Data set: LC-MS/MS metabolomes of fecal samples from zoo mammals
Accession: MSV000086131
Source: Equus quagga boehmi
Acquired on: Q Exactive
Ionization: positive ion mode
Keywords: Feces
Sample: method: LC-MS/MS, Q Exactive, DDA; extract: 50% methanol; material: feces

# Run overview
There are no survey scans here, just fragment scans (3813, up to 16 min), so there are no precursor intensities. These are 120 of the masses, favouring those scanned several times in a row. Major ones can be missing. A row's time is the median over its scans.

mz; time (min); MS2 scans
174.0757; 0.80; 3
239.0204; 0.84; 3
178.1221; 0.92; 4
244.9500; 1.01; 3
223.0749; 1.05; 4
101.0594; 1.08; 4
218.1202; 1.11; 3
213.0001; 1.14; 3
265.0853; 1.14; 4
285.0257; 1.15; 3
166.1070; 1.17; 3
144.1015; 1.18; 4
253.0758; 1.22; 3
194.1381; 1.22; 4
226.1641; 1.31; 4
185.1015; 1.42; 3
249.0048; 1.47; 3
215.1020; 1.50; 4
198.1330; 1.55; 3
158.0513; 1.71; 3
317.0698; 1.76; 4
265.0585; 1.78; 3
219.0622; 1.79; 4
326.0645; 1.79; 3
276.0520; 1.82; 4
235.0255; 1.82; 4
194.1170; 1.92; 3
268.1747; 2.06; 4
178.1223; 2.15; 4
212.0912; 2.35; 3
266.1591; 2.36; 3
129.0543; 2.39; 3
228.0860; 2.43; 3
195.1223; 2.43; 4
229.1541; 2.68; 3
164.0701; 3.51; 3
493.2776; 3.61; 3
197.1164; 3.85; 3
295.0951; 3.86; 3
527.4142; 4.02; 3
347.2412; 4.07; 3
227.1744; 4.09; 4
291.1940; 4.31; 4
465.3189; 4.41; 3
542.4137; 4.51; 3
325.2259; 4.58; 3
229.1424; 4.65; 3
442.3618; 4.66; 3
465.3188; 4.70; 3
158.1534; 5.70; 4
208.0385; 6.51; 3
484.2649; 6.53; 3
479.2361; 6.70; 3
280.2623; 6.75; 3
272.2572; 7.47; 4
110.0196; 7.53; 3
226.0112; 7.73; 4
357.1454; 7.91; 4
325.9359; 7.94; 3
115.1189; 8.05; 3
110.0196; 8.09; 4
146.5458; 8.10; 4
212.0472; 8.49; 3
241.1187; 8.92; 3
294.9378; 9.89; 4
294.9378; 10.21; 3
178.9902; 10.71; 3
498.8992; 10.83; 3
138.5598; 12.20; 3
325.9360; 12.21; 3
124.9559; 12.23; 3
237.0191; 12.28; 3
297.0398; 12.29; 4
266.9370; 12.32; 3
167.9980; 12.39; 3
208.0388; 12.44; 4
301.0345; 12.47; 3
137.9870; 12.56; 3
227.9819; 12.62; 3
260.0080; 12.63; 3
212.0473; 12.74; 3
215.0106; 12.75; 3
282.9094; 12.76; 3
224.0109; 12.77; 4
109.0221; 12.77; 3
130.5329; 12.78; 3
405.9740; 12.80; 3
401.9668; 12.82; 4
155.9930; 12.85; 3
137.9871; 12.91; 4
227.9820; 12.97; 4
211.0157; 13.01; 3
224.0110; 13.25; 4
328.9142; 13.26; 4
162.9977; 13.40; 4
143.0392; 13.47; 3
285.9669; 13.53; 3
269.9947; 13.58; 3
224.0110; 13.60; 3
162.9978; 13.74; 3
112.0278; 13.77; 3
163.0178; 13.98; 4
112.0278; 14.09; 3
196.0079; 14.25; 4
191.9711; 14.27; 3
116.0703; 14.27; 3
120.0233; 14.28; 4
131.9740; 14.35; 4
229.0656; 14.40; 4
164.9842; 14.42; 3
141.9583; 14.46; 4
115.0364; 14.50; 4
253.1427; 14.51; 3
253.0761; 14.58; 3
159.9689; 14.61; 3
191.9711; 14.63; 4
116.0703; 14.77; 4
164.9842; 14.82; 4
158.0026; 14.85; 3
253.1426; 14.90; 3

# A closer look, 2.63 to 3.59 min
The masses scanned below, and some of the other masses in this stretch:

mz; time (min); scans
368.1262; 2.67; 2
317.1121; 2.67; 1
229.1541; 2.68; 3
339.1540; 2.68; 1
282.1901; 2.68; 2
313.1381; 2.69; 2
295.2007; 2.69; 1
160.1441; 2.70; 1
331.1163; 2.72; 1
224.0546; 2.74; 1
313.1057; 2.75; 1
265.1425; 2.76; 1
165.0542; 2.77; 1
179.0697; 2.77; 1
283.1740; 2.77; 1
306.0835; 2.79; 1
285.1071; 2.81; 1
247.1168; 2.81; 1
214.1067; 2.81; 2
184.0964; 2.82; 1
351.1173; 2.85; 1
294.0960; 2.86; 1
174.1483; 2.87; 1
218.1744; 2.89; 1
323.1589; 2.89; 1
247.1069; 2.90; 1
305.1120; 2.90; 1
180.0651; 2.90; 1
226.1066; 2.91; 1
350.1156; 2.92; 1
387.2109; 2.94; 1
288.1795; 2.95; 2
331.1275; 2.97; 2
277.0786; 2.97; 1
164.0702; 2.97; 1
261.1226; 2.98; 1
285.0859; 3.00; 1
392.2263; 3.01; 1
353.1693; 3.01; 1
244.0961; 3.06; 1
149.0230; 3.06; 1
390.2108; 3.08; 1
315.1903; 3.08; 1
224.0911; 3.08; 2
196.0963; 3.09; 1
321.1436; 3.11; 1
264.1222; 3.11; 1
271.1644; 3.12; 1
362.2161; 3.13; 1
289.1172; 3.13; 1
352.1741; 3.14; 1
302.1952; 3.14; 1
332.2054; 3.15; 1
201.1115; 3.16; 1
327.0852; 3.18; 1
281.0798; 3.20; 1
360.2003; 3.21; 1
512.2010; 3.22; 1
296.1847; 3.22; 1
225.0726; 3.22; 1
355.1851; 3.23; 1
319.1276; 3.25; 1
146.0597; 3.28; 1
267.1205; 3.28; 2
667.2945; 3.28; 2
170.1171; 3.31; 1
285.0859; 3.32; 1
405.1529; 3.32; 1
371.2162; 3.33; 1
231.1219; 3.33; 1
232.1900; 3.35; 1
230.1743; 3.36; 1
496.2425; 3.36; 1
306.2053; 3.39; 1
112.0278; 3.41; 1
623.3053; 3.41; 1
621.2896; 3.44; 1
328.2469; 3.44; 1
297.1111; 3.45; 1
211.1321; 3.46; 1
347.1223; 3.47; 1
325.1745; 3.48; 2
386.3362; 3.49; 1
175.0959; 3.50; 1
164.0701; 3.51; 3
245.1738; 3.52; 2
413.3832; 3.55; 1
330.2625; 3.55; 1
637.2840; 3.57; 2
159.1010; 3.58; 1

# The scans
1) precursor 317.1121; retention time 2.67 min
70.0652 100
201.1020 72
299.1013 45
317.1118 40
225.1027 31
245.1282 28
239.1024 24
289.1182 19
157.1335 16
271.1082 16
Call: Ion formula probably C16H17N2O5+.
Annotated peaks:
  m/z 70.0652 C4H8N+
  m/z 201.1020 C12H13N2O+ (loss of C4H4O4)
  m/z 225.1027 C14H13N2O+ (loss of C2H4O4)
  m/z 245.1282 C14H17N2O2+ (loss of C2O3)
  m/z 271.1082 C15H15N2O3+ (loss of CH2O2)
  m/z 289.1182 C15H17N2O4+ (loss of CO)
  m/z 299.1013 C16H15N2O4+ (loss of H2O)
  m/z 317.1118 C16H17N2O5+ (precursor)

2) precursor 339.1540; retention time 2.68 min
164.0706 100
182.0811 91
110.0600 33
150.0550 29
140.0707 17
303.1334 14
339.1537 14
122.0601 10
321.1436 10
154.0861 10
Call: Composition C16H23N2O6+; not identified further.
Annotated peaks:
  m/z 110.0600 C6H8NO+
  m/z 122.0601 C7H8NO+
  m/z 140.0707 C7H10NO2+ (loss of C9H13NO4)
  m/z 150.0550 C8H8NO2+ (loss of C8H15NO4)
  m/z 154.0861 C8H12NO2+ (loss of C8H11NO4)
  m/z 164.0706 C9H10NO2+ (loss of C7H13NO4)
  m/z 182.0811 C9H12NO3+ (loss of C7H11NO3)
  m/z 303.1334 C16H19N2O4+ (loss of 2 H2O)
  m/z 321.1436 C16H21N2O5+ (loss of H2O)
  m/z 339.1537 C16H23N2O6+ (precursor)

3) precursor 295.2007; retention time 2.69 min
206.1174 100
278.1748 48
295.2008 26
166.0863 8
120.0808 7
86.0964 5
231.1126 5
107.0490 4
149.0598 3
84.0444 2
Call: Ion formula probably C16H27N2O3+. This ion alone may not settle the call.
Annotated peaks:
  m/z 86.0964 C5H12N+
  m/z 107.0490 C7H7O+ (loss of C9H20N2O2)
  m/z 120.0808 C8H10N+ (loss of C8H17NO3)
  m/z 166.0863 C9H12NO2+ (loss of C7H15NO)
  m/z 206.1174 C12H16NO2+ (loss of C4H11NO)
  m/z 278.1748 C16H24NO3+ (loss of NH3)
  m/z 295.2008 C16H27N2O3+ (precursor)

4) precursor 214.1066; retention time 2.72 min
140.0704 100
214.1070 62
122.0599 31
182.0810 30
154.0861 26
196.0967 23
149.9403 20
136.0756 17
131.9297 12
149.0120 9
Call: Composition C10H16NO4+; not identified further.
Annotated peaks:
  m/z 122.0599 C7H8NO+ (loss of C3H8O3)
  m/z 136.0756 C8H10NO+ (loss of C2H6O3)
  m/z 140.0704 C7H10NO2+ (loss of C3H6O2)
  m/z 154.0861 C8H12NO2+ (loss of C2H4O2)
  m/z 182.0810 C9H12NO3+ (loss of CH4O)
  m/z 196.0967 C10H14NO3+ (loss of H2O)
  m/z 214.1070 C10H16NO4+ (precursor)

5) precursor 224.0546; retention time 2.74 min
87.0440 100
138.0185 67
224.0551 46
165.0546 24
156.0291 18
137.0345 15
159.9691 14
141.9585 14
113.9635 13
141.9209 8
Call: Composition C10H10NO5+; not identified further. This ion alone may not settle the call.
Annotated peaks:
  m/z 87.0440 C4H7O2+ (loss of C6H3NO3)
  m/z 138.0185 C6H4NO3+ (loss of C4H6O2)
  m/z 156.0291 C6H6NO4+ (loss of C4H4O)
  m/z 165.0546 C9H9O3+ (loss of CHNO2)
  m/z 224.0551 C10H10NO5+ (precursor)

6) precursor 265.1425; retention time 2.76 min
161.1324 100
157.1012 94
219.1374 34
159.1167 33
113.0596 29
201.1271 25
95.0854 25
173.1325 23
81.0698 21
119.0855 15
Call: Composition C15H21O4+; not identified further.
Annotated peaks:
  m/z 81.0698 C6H9+ (loss of C9H12O4)
  m/z 95.0854 C7H11+ (loss of C8H10O4)
  m/z 113.0596 C6H9O2+ (loss of C9H12O2)
  m/z 119.0855 C9H11+ (loss of C6H10O4)
  m/z 157.1012 C12H13+ (loss of C3H8O4)
  m/z 159.1167 C12H15+ (loss of C3H6O4)
  m/z 161.1324 C12H17+ (loss of C3H4O4)
  m/z 173.1325 C13H17+ (loss of C2H4O4)
  m/z 201.1271 C14H17O+ (loss of CH2O2 + H2O)
  m/z 219.1374 C14H19O2+ (loss of CH2O2)

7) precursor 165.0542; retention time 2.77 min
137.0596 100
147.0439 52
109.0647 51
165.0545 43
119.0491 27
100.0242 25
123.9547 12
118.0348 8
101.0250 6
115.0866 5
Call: Composition C9H9O3+; not identified further.
Annotated peaks:
  m/z 109.0647 C7H9O+ (loss of C2O2)
  m/z 119.0491 C8H7O+ (loss of CH2O2)
  m/z 137.0596 C8H9O2+ (loss of CO)
  m/z 147.0439 C9H7O2+ (loss of H2O)
  m/z 165.0545 C9H9O3+ (precursor)

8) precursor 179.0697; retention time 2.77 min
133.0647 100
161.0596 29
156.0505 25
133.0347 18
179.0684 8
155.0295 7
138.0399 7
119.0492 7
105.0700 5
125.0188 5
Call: C10H11O3+; most likely C10H10O3 as [M+H]+. No structure assigned.
Annotated peaks:
  m/z 105.0700 C8H9+ (loss of C2H2O3)
  m/z 119.0492 C8H7O+ (loss of C2H4O2)
  m/z 133.0647 C9H9O+ (loss of CH2O2)
  m/z 161.0596 C10H9O2+ (loss of H2O)
  m/z 179.0684 C10H11O3+ (precursor)

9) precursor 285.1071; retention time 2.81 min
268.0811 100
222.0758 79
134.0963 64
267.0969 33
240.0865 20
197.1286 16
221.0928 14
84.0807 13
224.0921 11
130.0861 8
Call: Composition C12H17N2O6+; not identified further.
Annotated peaks:
  m/z 84.0807 C5H10N+
  m/z 130.0861 C6H12NO2+ (loss of C6H5NO4)
  m/z 134.0963 C9H12N+ (loss of C3H5NO6)
  m/z 197.1286 C10H17N2O2+ (loss of C2O4)
  m/z 221.0928 C11H13N2O3+ (loss of CH2O2 + H2O)
  m/z 222.0758 C11H12NO4+ (loss of CH5NO2)
  m/z 224.0921 C11H14NO4+ (loss of CH3NO2)
  m/z 240.0865 C11H14NO5+ (loss of CH3NO)
  m/z 267.0969 C12H15N2O5+ (loss of H2O)
  m/z 268.0811 C12H14NO6+ (loss of NH3)

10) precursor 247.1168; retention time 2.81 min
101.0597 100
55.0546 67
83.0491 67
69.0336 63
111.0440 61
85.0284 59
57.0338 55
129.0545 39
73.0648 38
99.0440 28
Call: Ion formula probably C11H19O6+.
Annotated peaks:
  m/z 55.0546 C4H7+ (loss of C7H12O6)
  m/z 57.0338 C3H5O+ (loss of C8H14O5)
  m/z 69.0336 C4H5O+ (loss of C7H14O5)
  m/z 73.0648 C4H9O+ (loss of C7H10O5)
  m/z 83.0491 C5H7O+ (loss of C6H12O5)
  m/z 85.0284 C4H5O2+ (loss of C7H14O4)
  m/z 99.0440 C5H7O2+ (loss of C6H12O4)
  m/z 101.0597 C5H9O2+ (loss of C6H10O4)
  m/z 111.0440 C6H7O2+ (loss of C5H12O4)
  m/z 129.0545 C6H9O3+ (loss of C5H10O3)

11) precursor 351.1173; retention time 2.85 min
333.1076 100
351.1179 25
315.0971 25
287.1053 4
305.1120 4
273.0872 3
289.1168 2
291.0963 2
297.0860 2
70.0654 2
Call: Composition C16H19N2O7+; not identified further.
Annotated peaks:
  m/z 315.0971 C16H15N2O5+ (loss of 2 H2O)
  m/z 333.1076 C16H17N2O6+ (loss of H2O)
  m/z 351.1179 C16H19N2O7+ (precursor)

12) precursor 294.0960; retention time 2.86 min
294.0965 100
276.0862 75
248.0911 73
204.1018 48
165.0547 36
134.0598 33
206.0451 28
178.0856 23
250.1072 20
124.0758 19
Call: C14H16NO6+; most likely C14H15NO6 as [M+H]+. No structure assigned.
Annotated peaks:
  m/z 124.0758 C7H10NO+ (loss of C7H6O5)
  m/z 134.0598 C8H8NO+ (loss of C6H8O5)
  m/z 165.0547 C9H9O3+ (loss of C5H7NO3)
  m/z 178.0856 C10H12NO2+ (loss of C4H4O4)
  m/z 204.1018 C12H14NO2+ (loss of C2H2O4)
  m/z 206.0451 C10H8NO4+ (loss of C4H8O2)
  m/z 248.0911 C13H14NO4+ (loss of CH2O2)
  m/z 250.1072 C13H16NO4+ (loss of CO2)
  m/z 276.0862 C14H14NO5+ (loss of H2O)
  m/z 294.0965 C14H16NO6+ (precursor)

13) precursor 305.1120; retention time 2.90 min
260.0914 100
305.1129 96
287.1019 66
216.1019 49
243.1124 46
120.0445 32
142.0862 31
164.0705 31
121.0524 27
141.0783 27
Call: Composition C15H17N2O5+; not identified further.
Annotated peaks:
  m/z 120.0445 C7H6NO+ (loss of C8H11NO4)
  m/z 121.0524 C7H7NO+•
  m/z 142.0862 C7H12NO2+ (loss of C8H5NO3)
  m/z 164.0705 C9H10NO2+ (loss of C6H7NO3)
  m/z 216.1019 C13H14NO2+ (loss of C2H3NO3)
  m/z 243.1124 C14H15N2O2+ (loss of CH2O3)
  m/z 260.0914 C14H14NO4+ (loss of CH3NO)
  m/z 287.1019 C15H15N2O4+ (loss of H2O)
  m/z 305.1129 C15H17N2O5+ (precursor)

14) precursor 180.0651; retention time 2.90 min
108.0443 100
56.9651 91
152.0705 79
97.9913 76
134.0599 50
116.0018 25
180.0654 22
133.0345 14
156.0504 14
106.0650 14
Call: Composition C9H10NO3+; not identified further.
Annotated peaks:
  m/z 106.0650 C7H8N+ (loss of C2H2O3)
  m/z 108.0443 C6H6NO+ (loss of C3H4O2)
  m/z 134.0599 C8H8NO+ (loss of CH2O2)
  m/z 152.0705 C8H10NO2+ (loss of CO)
  m/z 180.0654 C9H10NO3+ (precursor)

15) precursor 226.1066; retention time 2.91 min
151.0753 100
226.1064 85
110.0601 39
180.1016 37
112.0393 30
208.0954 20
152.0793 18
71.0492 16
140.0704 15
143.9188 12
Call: C11H16NO4+; most likely C11H15NO4 as [M+H]+. No structure assigned.
Annotated peaks:
  m/z 71.0492 C4H7O+ (loss of C7H9NO3)
  m/z 110.0601 C6H8NO+ (loss of C5H8O3)
  m/z 112.0393 C5H6NO2+ (loss of C6H10O2)
  m/z 140.0704 C7H10NO2+ (loss of C4H6O2)
  m/z 151.0753 C9H11O2+ (loss of C2H5NO2)
  m/z 180.1016 C10H14NO2+ (loss of CH2O2)
  m/z 226.1064 C11H16NO4+ (precursor)

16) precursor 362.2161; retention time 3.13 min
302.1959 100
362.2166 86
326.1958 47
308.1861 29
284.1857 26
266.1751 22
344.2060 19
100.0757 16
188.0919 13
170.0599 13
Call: C17H32NO7+; most likely C17H31NO7 as [M+H]+. No structure assigned.
Annotated peaks:
  m/z 100.0757 C5H10NO+
  m/z 170.0599 C11H8NO+
  m/z 188.0919 C8H14NO4+ (loss of C9H18O3)
  m/z 266.1751 C15H24NO3+
  m/z 284.1857 C15H26NO4+ (loss of C2H6O3)
  m/z 302.1959 C15H28NO5+ (loss of C2H4O2)
  m/z 308.1861 C17H26NO4+ (loss of 3 H2O)
  m/z 326.1958 C17H28NO5+ (loss of 2 H2O)
  m/z 344.2060 C17H30NO6+ (loss of H2O)
  m/z 362.2166 C17H32NO7+ (precursor)

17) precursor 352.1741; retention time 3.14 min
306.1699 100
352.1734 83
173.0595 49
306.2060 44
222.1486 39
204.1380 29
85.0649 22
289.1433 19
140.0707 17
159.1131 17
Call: C18H26NO6+; most likely C18H25NO6 as [M+H]+. No structure assigned.
Annotated peaks:
  m/z 85.0649 C5H9O+
  m/z 140.0707 C7H10NO2+
  m/z 173.0595 C11H9O2+ (loss of C7H17NO4)
  m/z 204.1380 C13H18NO+ (loss of C5H8O5)
  m/z 222.1486 C13H20NO2+ (loss of C5H6O4)
  m/z 289.1433 C17H21O4+ (loss of CH5NO2)
  m/z 306.1699 C17H24NO4+ (loss of CH2O2)
  m/z 352.1734 C18H26NO6+ (precursor)

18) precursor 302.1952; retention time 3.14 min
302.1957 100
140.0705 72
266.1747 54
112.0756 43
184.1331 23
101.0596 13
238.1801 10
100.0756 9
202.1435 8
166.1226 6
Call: Composition C15H28NO5+; not identified further.
Annotated peaks:
  m/z 100.0756 C5H10NO+
  m/z 101.0596 C5H9O2+
  m/z 112.0756 C6H10NO+ (loss of C9H18O4)
  m/z 140.0705 C7H10NO2+ (loss of C8H18O3)
  m/z 166.1226 C10H16NO+ (loss of C5H12O4)
  m/z 184.1331 C10H18NO2+ (loss of C5H10O3)
  m/z 202.1435 C10H20NO3+ (loss of C5H8O2)
  m/z 238.1801 C14H24NO2+ (loss of CH2O2 + H2O)
  m/z 266.1747 C15H24NO3+ (loss of 2 H2O)
  m/z 302.1957 C15H28NO5+ (precursor)

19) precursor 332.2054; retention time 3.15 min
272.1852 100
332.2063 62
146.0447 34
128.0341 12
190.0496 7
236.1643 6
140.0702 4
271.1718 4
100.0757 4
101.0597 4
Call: C16H30NO6+; most likely C16H29NO6 as [M+H]+. No structure assigned.
Annotated peaks:
  m/z 128.0341 C5H6NO3+
  m/z 140.0702 C7H10NO2+ (loss of C9H20O4)
  m/z 146.0447 C5H8NO4+ (loss of C11H22O2)
  m/z 236.1643 C14H22NO2+
  m/z 272.1852 C14H26NO4+ (loss of C2H4O2)
  m/z 332.2063 C16H30NO6+ (precursor)

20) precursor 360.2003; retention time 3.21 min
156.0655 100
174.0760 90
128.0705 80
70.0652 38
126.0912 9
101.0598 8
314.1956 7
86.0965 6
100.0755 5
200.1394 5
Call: C17H30NO7+; most likely C17H29NO7 as [M+H]+. No structure assigned.
Annotated peaks:
  m/z 70.0652 C4H8N+
  m/z 86.0965 C5H12N+
  m/z 100.0755 C5H10NO+
  m/z 101.0598 C5H9O2+
  m/z 126.0912 C7H12NO+
  m/z 128.0705 C6H10NO2+
  m/z 156.0655 C7H10NO3+
  m/z 174.0760 C7H12NO4+ (loss of C10H18O3)
  m/z 314.1956 C16H28NO5+ (loss of CH2O2)

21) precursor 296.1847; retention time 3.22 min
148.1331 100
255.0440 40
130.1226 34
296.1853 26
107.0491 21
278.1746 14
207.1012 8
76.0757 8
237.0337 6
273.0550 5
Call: C16H26NO4+; most likely C16H25NO4 as [M+H]+. No structure assigned.
Annotated peaks:
  m/z 76.0757 C3H10NO+
  m/z 107.0491 C7H7O+ (loss of C9H19NO3)
  m/z 130.1226 C7H16NO+ (loss of C9H10O3)
  m/z 148.1331 C7H18NO2+ (loss of C9H8O2)
  m/z 207.1012 C12H15O3+ (loss of C4H11NO)
  m/z 278.1746 C16H24NO3+ (loss of H2O)
  m/z 296.1853 C16H26NO4+ (precursor)

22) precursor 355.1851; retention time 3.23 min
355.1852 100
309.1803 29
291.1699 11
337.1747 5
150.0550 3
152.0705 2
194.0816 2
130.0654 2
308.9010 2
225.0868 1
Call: C17H27N2O6+; most likely C17H26N2O6 as [M+H]+. No structure assigned.
Annotated peaks:
  m/z 130.0654 C9H8N+
  m/z 150.0550 C8H8NO2+
  m/z 152.0705 C8H10NO2+
  m/z 194.0816 C10H12NO3+ (loss of C7H15NO3)
  m/z 291.1699 C16H23N2O3+ (loss of CH2O2 + H2O)
  m/z 309.1803 C16H25N2O4+ (loss of CH2O2)
  m/z 337.1747 C17H25N2O5+ (loss of H2O)
  m/z 355.1852 C17H27N2O6+ (precursor)

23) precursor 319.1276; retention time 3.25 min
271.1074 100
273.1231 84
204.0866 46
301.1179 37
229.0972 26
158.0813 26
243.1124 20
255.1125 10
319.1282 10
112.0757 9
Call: Ion formula probably C16H19N2O5+.
Annotated peaks:
  m/z 112.0757 C6H10NO+
  m/z 158.0813 C7H12NO3+ (loss of C9H7NO2)
  m/z 204.0866 C8H14NO5+ (loss of C8H5N)
  m/z 229.0972 C13H13N2O2+ (loss of C3H6O3)
  m/z 243.1124 C14H15N2O2+ (loss of C2H4O3)
  m/z 255.1125 C15H15N2O2+ (loss of CH2O2 + H2O)
  m/z 271.1074 C15H15N2O3+ (loss of CH4O2)
  m/z 273.1231 C15H17N2O3+ (loss of CH2O2)
  m/z 301.1179 C16H17N2O4+ (loss of H2O)
  m/z 319.1282 C16H19N2O5+ (precursor)

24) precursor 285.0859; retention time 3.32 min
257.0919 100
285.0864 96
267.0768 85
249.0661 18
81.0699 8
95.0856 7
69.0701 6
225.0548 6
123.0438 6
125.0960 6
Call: C15H13N2O4+; most likely C15H12N2O4 as [M+H]+. No structure assigned.
Annotated peaks:
  m/z 123.0438 C7H7O2+ (loss of C8H6N2O2)
  m/z 225.0548 C14H9O3+ (loss of CH4N2O)
  m/z 249.0661 C15H9N2O2+ (loss of 2 H2O)
  m/z 257.0919 C14H13N2O3+ (loss of CO)
  m/z 267.0768 C15H11N2O3+ (loss of H2O)
  m/z 285.0864 C15H13N2O4+ (precursor)
Possible structures for C15H12N2O4 [M+H]+ (probability):
  48% 1-(2-carboxyethyl)-3-carboxy-beta-carboline, O=C(O)CCc1nc(C(=O)O)cc2c1[nH]c1ccccc12
  52% other

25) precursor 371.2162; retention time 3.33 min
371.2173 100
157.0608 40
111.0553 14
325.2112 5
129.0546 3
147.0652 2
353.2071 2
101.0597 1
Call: Composition C18H31N2O6+; not identified further.
Annotated peaks:
  m/z 111.0553 C5H7N2O+
  m/z 129.0546 C6H9O3+
  m/z 147.0652 C6H11O4+
  m/z 157.0608 C6H9N2O3+
  m/z 325.2112 C17H29N2O4+ (loss of CH2O2)
  m/z 371.2173 C18H31N2O6+ (precursor)

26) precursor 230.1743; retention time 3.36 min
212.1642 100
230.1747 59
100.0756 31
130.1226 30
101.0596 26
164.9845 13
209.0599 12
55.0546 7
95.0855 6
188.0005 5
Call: Composition C12H24NO3+; not identified further.
Annotated peaks:
  m/z 55.0546 C4H7+ (loss of C8H17NO3)
  m/z 95.0855 C7H11+ (loss of C5H13NO3)
  m/z 100.0756 C5H10NO+ (loss of C7H14O2)
  m/z 101.0596 C5H9O2+ (loss of C7H15NO)
  m/z 130.1226 C7H16NO+ (loss of C5H8O2)
  m/z 212.1642 C12H22NO2+ (loss of H2O)
  m/z 230.1747 C12H24NO3+ (precursor)

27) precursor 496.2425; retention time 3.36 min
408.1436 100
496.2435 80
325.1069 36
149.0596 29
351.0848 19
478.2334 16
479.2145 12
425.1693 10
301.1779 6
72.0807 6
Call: C27H34N3O6+; most likely C27H33N3O6 as [M+H]+. No structure assigned.
Annotated peaks:
  m/z 72.0807 C4H10N+
  m/z 149.0596 C9H9O2+
  m/z 325.1069 C19H17O5+ (loss of C8H17N3O)
  m/z 408.1436 C23H22NO6+ (loss of C4H12N2)
  m/z 425.1693 C23H25N2O6+ (loss of C4H9N)
  m/z 478.2334 C27H32N3O5+ (loss of H2O)
  m/z 496.2435 C27H34N3O6+ (precursor)
Possible structures for C27H33N3O6 [M+H]+ (probability):
  7% COc1ccc2cc1Oc1cc(cc(OC)c1O)C=CC(=O)NCCCCNCCCNC(=O)C=C2
  5% COc1cc2ccc1Oc1cc(cc(OC)c1O)C=CC(=O)NCCCCNCCCNC(=O)C=C2 (in silico)
  4% COc1c2ccc(c1OC)Oc1cc(ccc1O)C=CC(=O)NCCCNCCCCNC(=O)C=C2
  84% other

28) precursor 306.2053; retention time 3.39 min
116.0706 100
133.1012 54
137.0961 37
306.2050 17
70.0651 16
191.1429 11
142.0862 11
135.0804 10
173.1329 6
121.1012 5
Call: Composition C18H28NO3+; not identified further.
Annotated peaks:
  m/z 70.0651 C4H8N+
  m/z 116.0706 C5H10NO2+ (loss of C13H18O)
  m/z 121.1012 C9H13+ (loss of C9H15NO3)
  m/z 133.1012 C10H13+ (loss of C8H15NO3)
  m/z 135.0804 C9H11O+ (loss of C9H17NO2)
  m/z 137.0961 C9H13O+ (loss of C9H15NO2)
  m/z 142.0862 C7H12NO2+ (loss of C11H16O)
  m/z 173.1329 C13H17+ (loss of C5H11NO3)
  m/z 191.1429 C13H19O+ (loss of C5H9NO2)
  m/z 306.2050 C18H28NO3+ (precursor)

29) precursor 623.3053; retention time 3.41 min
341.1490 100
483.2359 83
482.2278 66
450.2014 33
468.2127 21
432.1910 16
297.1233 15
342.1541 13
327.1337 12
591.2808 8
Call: C33H43N4O8+; most likely C33H42N4O8 as [M+H]+. No structure assigned.
Annotated peaks:
  m/z 297.1233 C17H17N2O3+
  m/z 327.1337 C18H19N2O4+
  m/z 341.1490 C19H21N2O4+
  m/z 432.1910 C25H26N3O4+ (loss of C8H17NO4)
  m/z 450.2014 C25H28N3O5+ (loss of C8H15NO3)
  m/z 468.2127 C25H30N3O6+ (loss of C8H13NO2)
  m/z 482.2278 C26H32N3O6+ (loss of C7H11NO2)
  m/z 591.2808 C32H39N4O7+ (loss of CH4O)

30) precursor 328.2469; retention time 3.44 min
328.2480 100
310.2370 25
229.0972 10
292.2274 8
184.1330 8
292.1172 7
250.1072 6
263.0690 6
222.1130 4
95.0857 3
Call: Composition C18H34NO4+; not identified further.
Annotated peaks:
  m/z 95.0857 C7H11+
  m/z 184.1330 C10H18NO2+ (loss of C8H16O2)
  m/z 292.2274 C18H30NO2+ (loss of 2 H2O)
  m/z 310.2370 C18H32NO3+ (loss of H2O)
  m/z 328.2480 C18H34NO4+ (precursor)

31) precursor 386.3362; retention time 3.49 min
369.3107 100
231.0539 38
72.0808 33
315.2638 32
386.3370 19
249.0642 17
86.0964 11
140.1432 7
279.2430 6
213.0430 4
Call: C21H44N3O3+; most likely C21H43N3O3 as [M+H]+. No structure assigned.
Annotated peaks:
  m/z 72.0808 C4H10N+
  m/z 86.0964 C5H12N+
  m/z 140.1432 C9H18N+
  m/z 315.2638 C17H35N2O3+ (loss of C4H9N)
  m/z 369.3107 C21H41N2O3+ (loss of NH3)
  m/z 386.3370 C21H44N3O3+ (precursor)
Possible structures for C21H43N3O3 [M+H]+ (probability):
  16% NCCCCNCCCCCNC(=O)CCCCCCCCCCC(=O)O (in silico)
  84% other

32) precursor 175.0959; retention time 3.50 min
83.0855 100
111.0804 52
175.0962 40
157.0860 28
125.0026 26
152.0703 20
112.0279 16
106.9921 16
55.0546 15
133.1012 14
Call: C8H15O4+; most likely C8H14O4 as [M+H]+. No structure assigned.
Annotated peaks:
  m/z 55.0546 C4H7+ (loss of C4H8O4)
  m/z 83.0855 C6H11+ (loss of C2H4O4)
  m/z 111.0804 C7H11O+ (loss of CH2O2 + H2O)
  m/z 157.0860 C8H13O3+ (loss of H2O)
  m/z 175.0962 C8H15O4+ (precursor)
Possible structures for C8H14O4 [M+H]+ (probability):
  28% Suberic acid, O=C(O)CCCCCCC(=O)O
  72% other

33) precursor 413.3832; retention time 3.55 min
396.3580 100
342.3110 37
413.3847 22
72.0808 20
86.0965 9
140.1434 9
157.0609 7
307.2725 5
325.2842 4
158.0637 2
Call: Ion formula probably C23H49N4O2+.
Annotated peaks:
  m/z 72.0808 C4H10N+
  m/z 86.0965 C5H12N+
  m/z 140.1434 C9H18N+
  m/z 325.2842 C19H37N2O2+ (loss of C4H12N2)
  m/z 342.3110 C19H40N3O2+ (loss of C4H9N)
  m/z 396.3580 C23H46N3O2+ (loss of NH3)
  m/z 413.3847 C23H49N4O2+ (precursor)

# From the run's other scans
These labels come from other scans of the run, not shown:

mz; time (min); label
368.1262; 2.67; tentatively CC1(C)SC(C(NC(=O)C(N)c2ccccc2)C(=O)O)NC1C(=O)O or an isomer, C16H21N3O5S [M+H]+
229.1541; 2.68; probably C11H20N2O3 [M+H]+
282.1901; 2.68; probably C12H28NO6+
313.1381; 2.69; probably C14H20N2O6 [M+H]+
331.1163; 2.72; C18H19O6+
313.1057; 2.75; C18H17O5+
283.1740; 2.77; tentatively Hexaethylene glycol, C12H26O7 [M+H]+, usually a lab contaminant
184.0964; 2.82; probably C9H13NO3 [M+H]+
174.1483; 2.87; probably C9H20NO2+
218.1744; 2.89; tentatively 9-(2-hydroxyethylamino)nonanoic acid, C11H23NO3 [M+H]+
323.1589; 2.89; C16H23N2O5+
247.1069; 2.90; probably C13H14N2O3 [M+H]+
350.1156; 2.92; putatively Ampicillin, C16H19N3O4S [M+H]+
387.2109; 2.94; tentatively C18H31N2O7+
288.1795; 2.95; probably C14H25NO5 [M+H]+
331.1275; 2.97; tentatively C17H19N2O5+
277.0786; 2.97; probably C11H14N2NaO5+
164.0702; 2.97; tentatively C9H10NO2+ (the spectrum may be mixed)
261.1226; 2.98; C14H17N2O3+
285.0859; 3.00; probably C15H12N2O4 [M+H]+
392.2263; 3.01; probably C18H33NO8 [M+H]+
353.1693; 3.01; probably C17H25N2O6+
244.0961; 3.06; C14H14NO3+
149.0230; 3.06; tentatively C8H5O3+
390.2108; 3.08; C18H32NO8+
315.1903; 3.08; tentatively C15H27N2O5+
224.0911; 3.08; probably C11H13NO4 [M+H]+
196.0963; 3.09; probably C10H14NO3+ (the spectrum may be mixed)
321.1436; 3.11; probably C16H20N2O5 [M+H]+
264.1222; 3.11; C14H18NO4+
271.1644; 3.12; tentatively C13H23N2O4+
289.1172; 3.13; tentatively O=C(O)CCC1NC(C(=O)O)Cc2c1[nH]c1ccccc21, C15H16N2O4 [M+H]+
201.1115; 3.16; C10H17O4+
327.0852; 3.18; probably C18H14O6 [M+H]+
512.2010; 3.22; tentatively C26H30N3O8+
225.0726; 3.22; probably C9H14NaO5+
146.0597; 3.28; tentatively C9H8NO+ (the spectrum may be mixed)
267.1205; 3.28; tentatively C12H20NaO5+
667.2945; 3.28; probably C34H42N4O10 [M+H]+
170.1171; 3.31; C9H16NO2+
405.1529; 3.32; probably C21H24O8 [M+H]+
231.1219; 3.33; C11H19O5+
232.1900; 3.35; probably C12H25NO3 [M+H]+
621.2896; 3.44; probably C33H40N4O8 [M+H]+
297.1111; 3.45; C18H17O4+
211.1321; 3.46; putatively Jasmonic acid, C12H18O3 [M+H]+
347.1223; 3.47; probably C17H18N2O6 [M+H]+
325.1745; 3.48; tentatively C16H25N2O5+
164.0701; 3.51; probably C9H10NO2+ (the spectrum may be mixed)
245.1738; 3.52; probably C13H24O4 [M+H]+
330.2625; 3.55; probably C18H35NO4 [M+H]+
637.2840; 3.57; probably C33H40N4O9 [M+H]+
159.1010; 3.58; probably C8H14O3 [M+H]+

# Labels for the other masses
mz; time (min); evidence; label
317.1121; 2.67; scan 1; tentatively C16H17N2O5+
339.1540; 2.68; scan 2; C16H23N2O6+
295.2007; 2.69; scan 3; tentatively C16H27N2O3+
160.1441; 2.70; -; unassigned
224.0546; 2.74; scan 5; probably C10H10NO5+
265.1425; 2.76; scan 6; C15H21O4+
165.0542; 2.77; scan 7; C9H9O3+
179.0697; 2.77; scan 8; probably C10H10O3 [M+H]+
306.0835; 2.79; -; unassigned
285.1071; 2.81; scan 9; C12H17N2O6+
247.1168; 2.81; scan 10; tentatively C11H19O6+
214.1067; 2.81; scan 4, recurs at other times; C10H16NO4+ (perhaps background, or a peak's tail)
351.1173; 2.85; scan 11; C16H19N2O7+
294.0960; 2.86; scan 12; probably C14H15NO6 [M+H]+
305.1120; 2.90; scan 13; C15H17N2O5+
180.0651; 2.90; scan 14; C9H10NO3+
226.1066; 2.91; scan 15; probably C11H15NO4 [M+H]+
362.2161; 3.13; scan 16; probably C17H31NO7 [M+H]+
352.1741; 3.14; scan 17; probably C18H25NO6 [M+H]+
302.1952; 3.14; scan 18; C15H28NO5+
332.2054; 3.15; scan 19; probably C16H29NO6 [M+H]+
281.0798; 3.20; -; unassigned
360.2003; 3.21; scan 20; probably C17H29NO7 [M+H]+
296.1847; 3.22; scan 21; probably C16H25NO4 [M+H]+
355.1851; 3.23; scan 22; probably C17H26N2O6 [M+H]+
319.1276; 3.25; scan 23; tentatively C16H19N2O5+
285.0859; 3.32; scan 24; probably C15H12N2O4 [M+H]+
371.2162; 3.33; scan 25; C18H31N2O6+
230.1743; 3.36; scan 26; C12H24NO3+
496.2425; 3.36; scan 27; probably C27H33N3O6 [M+H]+
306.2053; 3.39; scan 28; C18H28NO3+
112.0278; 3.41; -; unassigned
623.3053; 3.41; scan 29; probably C33H42N4O8 [M+H]+
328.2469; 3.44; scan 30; C18H34NO4+
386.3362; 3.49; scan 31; probably C21H43N3O3 [M+H]+
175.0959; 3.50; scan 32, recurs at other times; probably C8H14O4 [M+H]+ (perhaps background, or a peak's tail)
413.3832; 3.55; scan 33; tentatively C23H49N4O2+